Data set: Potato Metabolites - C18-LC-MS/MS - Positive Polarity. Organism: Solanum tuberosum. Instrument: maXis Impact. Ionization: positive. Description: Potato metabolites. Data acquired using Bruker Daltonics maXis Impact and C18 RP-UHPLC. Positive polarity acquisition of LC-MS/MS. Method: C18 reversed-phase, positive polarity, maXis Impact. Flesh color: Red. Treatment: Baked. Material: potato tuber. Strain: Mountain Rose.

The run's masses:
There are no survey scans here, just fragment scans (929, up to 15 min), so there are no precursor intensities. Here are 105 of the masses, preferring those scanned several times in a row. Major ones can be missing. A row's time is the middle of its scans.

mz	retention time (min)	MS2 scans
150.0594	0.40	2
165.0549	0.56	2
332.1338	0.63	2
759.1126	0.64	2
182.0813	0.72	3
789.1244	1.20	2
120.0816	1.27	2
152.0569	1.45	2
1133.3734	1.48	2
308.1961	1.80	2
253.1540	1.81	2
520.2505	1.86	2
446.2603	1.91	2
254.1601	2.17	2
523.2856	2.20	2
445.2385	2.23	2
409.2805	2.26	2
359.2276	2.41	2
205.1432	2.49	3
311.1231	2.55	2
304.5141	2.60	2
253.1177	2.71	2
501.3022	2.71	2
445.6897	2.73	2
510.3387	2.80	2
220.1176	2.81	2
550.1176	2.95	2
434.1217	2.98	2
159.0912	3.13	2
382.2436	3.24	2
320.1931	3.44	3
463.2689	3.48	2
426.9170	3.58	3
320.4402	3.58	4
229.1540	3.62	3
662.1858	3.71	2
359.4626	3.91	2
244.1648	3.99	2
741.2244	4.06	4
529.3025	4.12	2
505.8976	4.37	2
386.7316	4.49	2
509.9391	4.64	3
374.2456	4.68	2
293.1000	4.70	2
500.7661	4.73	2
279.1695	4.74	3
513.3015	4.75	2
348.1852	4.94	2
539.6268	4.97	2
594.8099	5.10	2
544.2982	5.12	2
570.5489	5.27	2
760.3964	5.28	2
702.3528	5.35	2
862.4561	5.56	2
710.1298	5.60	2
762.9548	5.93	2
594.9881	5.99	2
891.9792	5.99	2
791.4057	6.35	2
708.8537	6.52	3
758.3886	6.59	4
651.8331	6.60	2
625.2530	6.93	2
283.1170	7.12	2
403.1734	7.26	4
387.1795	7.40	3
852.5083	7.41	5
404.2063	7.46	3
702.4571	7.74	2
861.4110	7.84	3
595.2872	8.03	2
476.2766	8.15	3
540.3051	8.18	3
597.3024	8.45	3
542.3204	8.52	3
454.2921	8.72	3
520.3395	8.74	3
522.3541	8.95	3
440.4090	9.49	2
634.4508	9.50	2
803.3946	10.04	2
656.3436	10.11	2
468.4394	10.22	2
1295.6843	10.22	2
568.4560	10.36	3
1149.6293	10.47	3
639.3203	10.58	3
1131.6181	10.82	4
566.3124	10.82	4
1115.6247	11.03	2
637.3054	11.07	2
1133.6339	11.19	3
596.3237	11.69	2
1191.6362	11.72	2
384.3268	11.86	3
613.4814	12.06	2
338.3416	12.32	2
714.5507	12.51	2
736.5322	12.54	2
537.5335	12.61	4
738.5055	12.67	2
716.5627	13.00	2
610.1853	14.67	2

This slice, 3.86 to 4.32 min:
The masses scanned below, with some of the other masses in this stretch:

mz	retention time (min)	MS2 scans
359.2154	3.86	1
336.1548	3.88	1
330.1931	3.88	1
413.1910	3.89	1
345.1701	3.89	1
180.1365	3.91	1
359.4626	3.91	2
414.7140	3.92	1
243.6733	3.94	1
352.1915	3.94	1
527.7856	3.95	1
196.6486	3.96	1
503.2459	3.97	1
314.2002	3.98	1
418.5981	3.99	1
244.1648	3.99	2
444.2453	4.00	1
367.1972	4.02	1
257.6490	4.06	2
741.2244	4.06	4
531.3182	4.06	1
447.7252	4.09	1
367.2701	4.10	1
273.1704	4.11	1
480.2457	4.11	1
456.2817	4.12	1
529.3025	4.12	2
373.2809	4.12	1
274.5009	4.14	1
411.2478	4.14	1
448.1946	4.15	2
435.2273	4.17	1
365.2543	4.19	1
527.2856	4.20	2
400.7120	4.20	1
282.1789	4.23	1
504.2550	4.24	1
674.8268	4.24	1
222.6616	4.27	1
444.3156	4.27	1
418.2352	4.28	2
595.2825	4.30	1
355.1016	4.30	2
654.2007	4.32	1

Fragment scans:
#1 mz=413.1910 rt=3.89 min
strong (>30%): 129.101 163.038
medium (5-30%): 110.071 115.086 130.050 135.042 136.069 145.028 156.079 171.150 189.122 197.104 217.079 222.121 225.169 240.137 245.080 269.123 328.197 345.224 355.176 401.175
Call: Ion C19H29N2O8+, likely [M+H]+ of C19H28N2O8; structure open. This scan alone may not settle the call.
Structure candidates for C19H28N2O8 [M+H]+, most likely first:
O=C(C=Cc1ccc(O)c(O)c1)NCCCCNCC(=O)C(O)C(O)C(O)CO (in silico), p=0.13
none of these, p=0.87
Annotated peaks:
m/z 115.086 C5H11N2O+
m/z 130.050 C5H8NO3+
m/z 145.028 C9H5O2+
m/z 163.038 C9H7O3+
m/z 171.150 C9H19N2O+
m/z 189.122 C8H17N2O3+
m/z 240.137 C16H18NO+
m/z 269.123 C10H21O8+
m/z 355.176 C18H27O7+ loss of CH2N2O

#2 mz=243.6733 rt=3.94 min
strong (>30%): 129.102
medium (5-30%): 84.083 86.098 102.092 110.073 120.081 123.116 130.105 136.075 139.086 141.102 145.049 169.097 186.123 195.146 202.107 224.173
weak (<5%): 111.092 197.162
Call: No confident formula. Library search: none.

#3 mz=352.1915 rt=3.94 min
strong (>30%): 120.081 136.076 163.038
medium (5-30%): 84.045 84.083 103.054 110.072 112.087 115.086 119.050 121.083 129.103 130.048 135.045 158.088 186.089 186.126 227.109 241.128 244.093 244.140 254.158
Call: Low-mass fragments fit 115.086 C5H11N2O+, 103.054 C8H7+, 84.045 C4H6NO+. Commonly read as 84.045 (glutamate or glutamine fragment), though other structures fit. No confident formula. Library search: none.

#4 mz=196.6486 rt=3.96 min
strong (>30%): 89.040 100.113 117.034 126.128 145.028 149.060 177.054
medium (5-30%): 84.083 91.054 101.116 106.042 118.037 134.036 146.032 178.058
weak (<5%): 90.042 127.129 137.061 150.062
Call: No confident formula. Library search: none.

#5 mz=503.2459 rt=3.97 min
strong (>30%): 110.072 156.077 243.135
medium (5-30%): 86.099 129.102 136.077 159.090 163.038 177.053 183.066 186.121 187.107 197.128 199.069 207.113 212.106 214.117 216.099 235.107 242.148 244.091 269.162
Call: Ion C20H35N6O9+, likely [M+H]+ of C20H34N6O9; structure open. This scan alone may not settle the call.
Annotated peaks:
m/z 156.077 C6H10N3O2+
m/z 159.090 C10H11N2+
m/z 187.107 C8H15N2O3+
m/z 197.128 C10H17N2O2+
m/z 207.113 C11H15N2O2+
m/z 216.099 C8H14N3O4+
m/z 235.107 C12H15N2O3+
m/z 269.162 C12H21N4O3+

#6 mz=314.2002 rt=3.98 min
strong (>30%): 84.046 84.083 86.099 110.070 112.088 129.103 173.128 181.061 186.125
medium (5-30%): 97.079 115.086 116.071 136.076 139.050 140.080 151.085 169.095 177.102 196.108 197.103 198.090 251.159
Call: Low-mass fragments fit 115.086 C5H11N2O+, 84.046 C4H6NO+. Commonly read as 84.046 (glutamate or glutamine fragment), though other structures fit. No confident formula. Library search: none.

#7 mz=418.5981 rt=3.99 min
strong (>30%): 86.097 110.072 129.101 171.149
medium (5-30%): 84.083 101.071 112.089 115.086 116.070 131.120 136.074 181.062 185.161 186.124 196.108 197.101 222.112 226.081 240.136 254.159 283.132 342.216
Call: Low-mass fragments fit 116.070 C5H10NO2+, 115.086 C5H11N2O+, 101.071 C4H9N2O+, 86.097 C5H12N+. Commonly read as 86.097 (leucine or isoleucine immonium), though other structures fit. No confident formula. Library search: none.

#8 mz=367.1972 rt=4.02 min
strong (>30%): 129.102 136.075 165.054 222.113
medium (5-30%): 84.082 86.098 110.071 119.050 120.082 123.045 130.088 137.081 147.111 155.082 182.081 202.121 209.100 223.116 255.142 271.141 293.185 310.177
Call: Ion formula probably C17H27N4O5+.
Structure candidates for C17H26N4O5 [M+H]+, most likely first:
Lys-Gly-Tyr, NCCCCC(N)C(=O)NCC(=O)NC(Cc1ccc(O)cc1)C(=O)O, p=0.05
Gly-Lys-Tyr, NCCCCC(NC(=O)CN)C(=O)NC(Cc1ccc(O)cc1)C(=O)O, p=0.05
none of these, p=0.90
Annotated peaks:
m/z 84.082 C5H10N+
m/z 110.071 C5H8N3+
m/z 119.050 C8H7O+
m/z 123.045 C7H7O2+
m/z 136.075 C8H10NO+
m/z 147.111 C6H15N2O2+
m/z 155.082 C7H11N2O2+
m/z 165.054 C9H9O3+
m/z 182.081 C9H12NO3+
m/z 222.113 C12H16NO3+
m/z 271.141 C11H19N4O4+ loss of C6H8O
m/z 293.185 C16H25N2O3+ loss of CH2N2O2
m/z 310.177 C15H24N3O4+ loss of C2H3NO

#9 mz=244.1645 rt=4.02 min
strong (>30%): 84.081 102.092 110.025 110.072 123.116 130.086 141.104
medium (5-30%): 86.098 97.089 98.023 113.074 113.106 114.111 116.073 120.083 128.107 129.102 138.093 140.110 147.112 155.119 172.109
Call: Low-mass fragments fit 147.112 C6H15N2O2+, 113.106 C6H13N2+, 84.081 C5H10N+. Commonly read as 84.081 (lysine or pipecolate immonium), though other structures fit. Formula candidates: C11H22N3O3+, score 0.30. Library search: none.

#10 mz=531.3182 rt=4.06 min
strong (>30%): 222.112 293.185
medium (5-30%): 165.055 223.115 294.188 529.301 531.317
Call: [M+H]+ of C28H42N4O6, probably Kukoamine A, O=C(CCc1ccc(O)c(O)c1)NCCCNCCCCNCCCNC(=O)CCc1ccc(O)c(O)c1. Class: Phenols.
Structure candidates for C28H42N4O6 [M+H]+, most likely first:
Kukoamine A, O=C(CCc1ccc(O)c(O)c1)NCCCNCCCCNCCCNC(=O)CCc1ccc(O)c(O)c1, p=0.79
Kukoamine B, NCCCN(CCCCNCCCNC(=O)CCc1ccc(O)c(O)c1)C(=O)CCc1ccc(O)c(O)c1, p=0.14
none of these, p=0.07
Annotated peaks:
m/z 165.055 C9H9O3+ (piece *C(=O)CCc1ccc(O)c(O)c1)
m/z 222.112 C12H16NO3+ (piece *CCCNC(=O)CCc1ccc(O)c(O)c1)
m/z 293.185 C16H25N2O3+ (piece *CCCCNCCCNC(=O)CCc1ccc(O)c(O)c1)
m/z 531.317 C28H43N4O6+ (precursor)

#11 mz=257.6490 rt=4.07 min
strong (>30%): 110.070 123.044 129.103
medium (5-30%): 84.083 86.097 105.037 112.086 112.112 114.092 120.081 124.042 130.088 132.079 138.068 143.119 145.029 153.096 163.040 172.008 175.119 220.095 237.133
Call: No confident formula. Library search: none.

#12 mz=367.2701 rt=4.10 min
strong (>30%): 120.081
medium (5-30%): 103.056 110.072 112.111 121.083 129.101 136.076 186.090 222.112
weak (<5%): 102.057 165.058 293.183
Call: Ion formula probably C19H35N4O3+. This scan alone may not settle the call.
Structure candidates for C19H34N4O3 [M+H]+, most likely first:
NCCCNCCCCNCCCNC(=O)CCc1ccc(O)c(O)c1, p=0.25
none of these, p=0.75
Annotated peaks:
m/z 110.072 C5H8N3+
m/z 112.111 C7H14N+
m/z 136.076 C8H10NO+
m/z 222.112 C12H16NO3+
m/z 293.183 C16H25N2O3+ loss of C3H10N2

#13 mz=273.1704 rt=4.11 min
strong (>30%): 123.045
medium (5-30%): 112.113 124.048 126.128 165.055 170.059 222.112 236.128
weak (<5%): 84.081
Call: Low-mass fragments fit 126.128 C8H16N+, 112.113 C7H14N+. No confident formula. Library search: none.

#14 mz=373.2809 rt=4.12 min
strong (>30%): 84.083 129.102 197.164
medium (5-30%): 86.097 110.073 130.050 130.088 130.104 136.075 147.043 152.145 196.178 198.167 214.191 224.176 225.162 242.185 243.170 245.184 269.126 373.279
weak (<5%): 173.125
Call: [M+H]+ of C18H36N4O4; a weak lead is Leu-Lys-Leu, CC(C)CC(N)C(=O)NC(CCCCN)C(=O)NC(CC(C)C)C(=O)O or something close to it.
Annotated peaks:
m/z 86.097 C5H12N+
m/z 130.050 C5H8NO3+
m/z 136.075 C8H10NO+
m/z 147.043 C9H7O2+
m/z 197.164 C11H21N2O+
m/z 214.191 C11H24N3O+
m/z 224.176 C12H22N3O+
m/z 242.185 C12H24N3O2+
m/z 243.170 C12H23N2O3+
m/z 245.184 C12H25N2O3+
m/z 373.279 C18H37N4O4+ (precursor)

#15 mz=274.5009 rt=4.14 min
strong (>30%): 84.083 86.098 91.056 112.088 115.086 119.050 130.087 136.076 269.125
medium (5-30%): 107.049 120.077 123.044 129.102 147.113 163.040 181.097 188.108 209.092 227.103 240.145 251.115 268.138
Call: No confident formula. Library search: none.

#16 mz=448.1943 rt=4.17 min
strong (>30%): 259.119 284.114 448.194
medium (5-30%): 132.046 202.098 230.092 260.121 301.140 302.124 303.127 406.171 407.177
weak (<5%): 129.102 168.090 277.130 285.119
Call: [M+H]+ of C19H25N7O6; best candidate, uncertain: NC1=NC2NCC(CNc3ccc(C(=O)NC(CCC(=O)O)C(=O)O)cc3)NC2C(=O)N1. Class: Carboxylic acids and derivatives.
Structure candidates for C19H25N7O6 [M+H]+, most likely first:
NC1=NC2NCC(CNc3ccc(C(=O)NC(CCC(=O)O)C(=O)O)cc3)NC2C(=O)N1, p=0.57
none of these, p=0.43
Annotated peaks:
m/z 132.046 C8H6NO+
m/z 202.098 C11H12N3O+
m/z 230.092 C12H12N3O2+
m/z 277.130 C13H17N4O3+
m/z 302.124 C14H16N5O3+
m/z 406.171 C18H24N5O6+ loss of CH2N2
m/z 448.194 C19H26N7O6+ (precursor)

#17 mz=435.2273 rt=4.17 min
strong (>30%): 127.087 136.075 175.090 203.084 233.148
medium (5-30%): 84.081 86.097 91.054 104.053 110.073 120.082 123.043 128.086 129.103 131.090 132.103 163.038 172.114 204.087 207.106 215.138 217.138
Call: Ion C18H35N4O6S+, likely [M+H]+ of C18H34N4O6S; structure open. Class: Polypeptides. This scan alone may not settle the call.
Structure candidates for C18H34N4O6S [M+H]+, most likely first:
CSCCC(NC(=O)C(C)N)C(=O)NC(CC(C)C)C(=O)NC(C(=O)O)C(C)O (in silico), p=0.07
CCC(C)C(NC(=O)C(CCSC)NC(=O)C(C)N)C(=O)NC(C(=O)O)C(C)O (in silico), p=0.03
none of these, p=0.90
Annotated peaks:
m/z 84.081 C5H10N+
m/z 86.097 C5H12N+
m/z 91.054 C7H7+
m/z 104.053 C4H10NS+
m/z 127.087 C6H11N2O+
m/z 131.090 C7H15S+
m/z 132.103 C6H14NO2+
m/z 136.075 C8H10NO+
m/z 172.114 C9H18NS+
m/z 175.090 C7H15N2OS+
m/z 207.106 C9H19O3S+
m/z 215.138 C10H19N2O3+
m/z 217.138 C10H21N2OS+
m/z 233.148 C10H21N2O4+

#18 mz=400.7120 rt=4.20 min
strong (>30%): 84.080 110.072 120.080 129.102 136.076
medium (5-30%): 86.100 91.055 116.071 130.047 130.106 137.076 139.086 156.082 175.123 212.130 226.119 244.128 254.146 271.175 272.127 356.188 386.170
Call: Low-mass fragments fit 136.076 C8H10NO+, 116.071 C5H10NO2+, 91.055 C7H7+, 84.080 C5H10N+. Commonly read as 136.076 (tyrosine immonium), 91.055 (benzyl or tropylium), 84.080 (lysine or pipecolate immonium), though other structures fit. No confident formula. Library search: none.

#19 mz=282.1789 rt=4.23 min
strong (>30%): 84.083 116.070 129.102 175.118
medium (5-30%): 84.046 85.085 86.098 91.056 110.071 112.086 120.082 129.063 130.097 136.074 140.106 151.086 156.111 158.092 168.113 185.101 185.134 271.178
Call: Low-mass fragments fit 116.070 C5H10NO2+, 86.098 C5H12N+. Commonly read as 86.098 (leucine or isoleucine immonium), though other structures fit. No confident formula. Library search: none.

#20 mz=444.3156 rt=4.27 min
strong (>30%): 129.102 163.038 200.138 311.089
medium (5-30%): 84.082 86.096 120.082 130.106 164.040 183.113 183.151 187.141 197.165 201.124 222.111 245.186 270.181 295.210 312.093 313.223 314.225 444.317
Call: Ion C21H42N5O5+, likely [M+H]+ of C21H41N5O5; structure open. Class: Polypeptides. This scan alone may not settle the call.
Annotated peaks:
m/z 86.096 C5H12N+
m/z 163.038 C9H7O3+
m/z 183.113 C9H15N2O2+
m/z 183.151 C10H19N2O+
m/z 197.165 C11H21N2O+
m/z 200.138 C9H18N3O2+
m/z 201.124 C9H17N2O3+
m/z 245.186 C12H25N2O3+
m/z 270.181 C13H24N3O3+
m/z 313.223 C15H29N4O3+
m/z 444.317 C21H42N5O5+ (precursor)

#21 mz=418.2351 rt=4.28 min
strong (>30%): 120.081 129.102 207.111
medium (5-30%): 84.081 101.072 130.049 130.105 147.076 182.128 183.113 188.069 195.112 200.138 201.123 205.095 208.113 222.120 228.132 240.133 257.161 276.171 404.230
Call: Low-mass fragments fit 101.072 C4H9N2O+, 84.081 C5H10N+. Commonly read as 84.081 (lysine or pipecolate immonium), though other structures fit. No confident formula. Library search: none.

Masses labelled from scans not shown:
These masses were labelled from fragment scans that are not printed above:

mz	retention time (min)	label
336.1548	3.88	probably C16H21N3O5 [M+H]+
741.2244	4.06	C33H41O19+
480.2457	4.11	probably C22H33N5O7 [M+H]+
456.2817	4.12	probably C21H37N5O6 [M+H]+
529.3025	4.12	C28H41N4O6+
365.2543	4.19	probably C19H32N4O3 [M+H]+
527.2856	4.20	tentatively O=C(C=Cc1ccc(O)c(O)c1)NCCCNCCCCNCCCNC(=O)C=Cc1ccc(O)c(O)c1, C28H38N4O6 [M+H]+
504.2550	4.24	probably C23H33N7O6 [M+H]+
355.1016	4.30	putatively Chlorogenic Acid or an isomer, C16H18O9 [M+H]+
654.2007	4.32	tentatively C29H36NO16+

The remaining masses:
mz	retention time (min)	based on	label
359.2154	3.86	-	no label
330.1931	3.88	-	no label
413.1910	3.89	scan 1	probably C19H28N2O8 [M+H]+
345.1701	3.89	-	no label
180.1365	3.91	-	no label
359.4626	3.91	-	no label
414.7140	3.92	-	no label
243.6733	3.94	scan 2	no label
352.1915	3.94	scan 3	no label
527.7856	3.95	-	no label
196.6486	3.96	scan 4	no label
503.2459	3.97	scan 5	probably C20H34N6O9 [M+H]+
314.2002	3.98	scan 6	no label
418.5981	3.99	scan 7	no label
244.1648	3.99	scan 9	no label
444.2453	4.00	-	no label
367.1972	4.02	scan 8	tentatively C17H27N4O5+
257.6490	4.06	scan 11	no label
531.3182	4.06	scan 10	likely Kukoamine A, C28H42N4O6 [M+H]+
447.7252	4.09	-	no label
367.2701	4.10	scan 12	tentatively C19H35N4O3+
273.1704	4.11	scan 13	no label
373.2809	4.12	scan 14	tentatively Leu-Lys-Leu or an isomer, C18H36N4O4 [M+H]+
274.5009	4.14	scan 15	no label
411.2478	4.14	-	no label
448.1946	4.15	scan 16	tentatively NC1=NC2NCC(CNc3ccc(C(=O)NC(CCC(=O)O)C(=O)O)cc3)NC2C(=O)N1, C19H25N7O6 [M+H]+
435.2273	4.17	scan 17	probably C18H34N4O6S [M+H]+
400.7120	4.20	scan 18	no label
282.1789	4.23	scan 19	no label
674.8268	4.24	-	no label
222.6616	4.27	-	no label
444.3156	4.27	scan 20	probably C21H41N5O5 [M+H]+
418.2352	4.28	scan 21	no label
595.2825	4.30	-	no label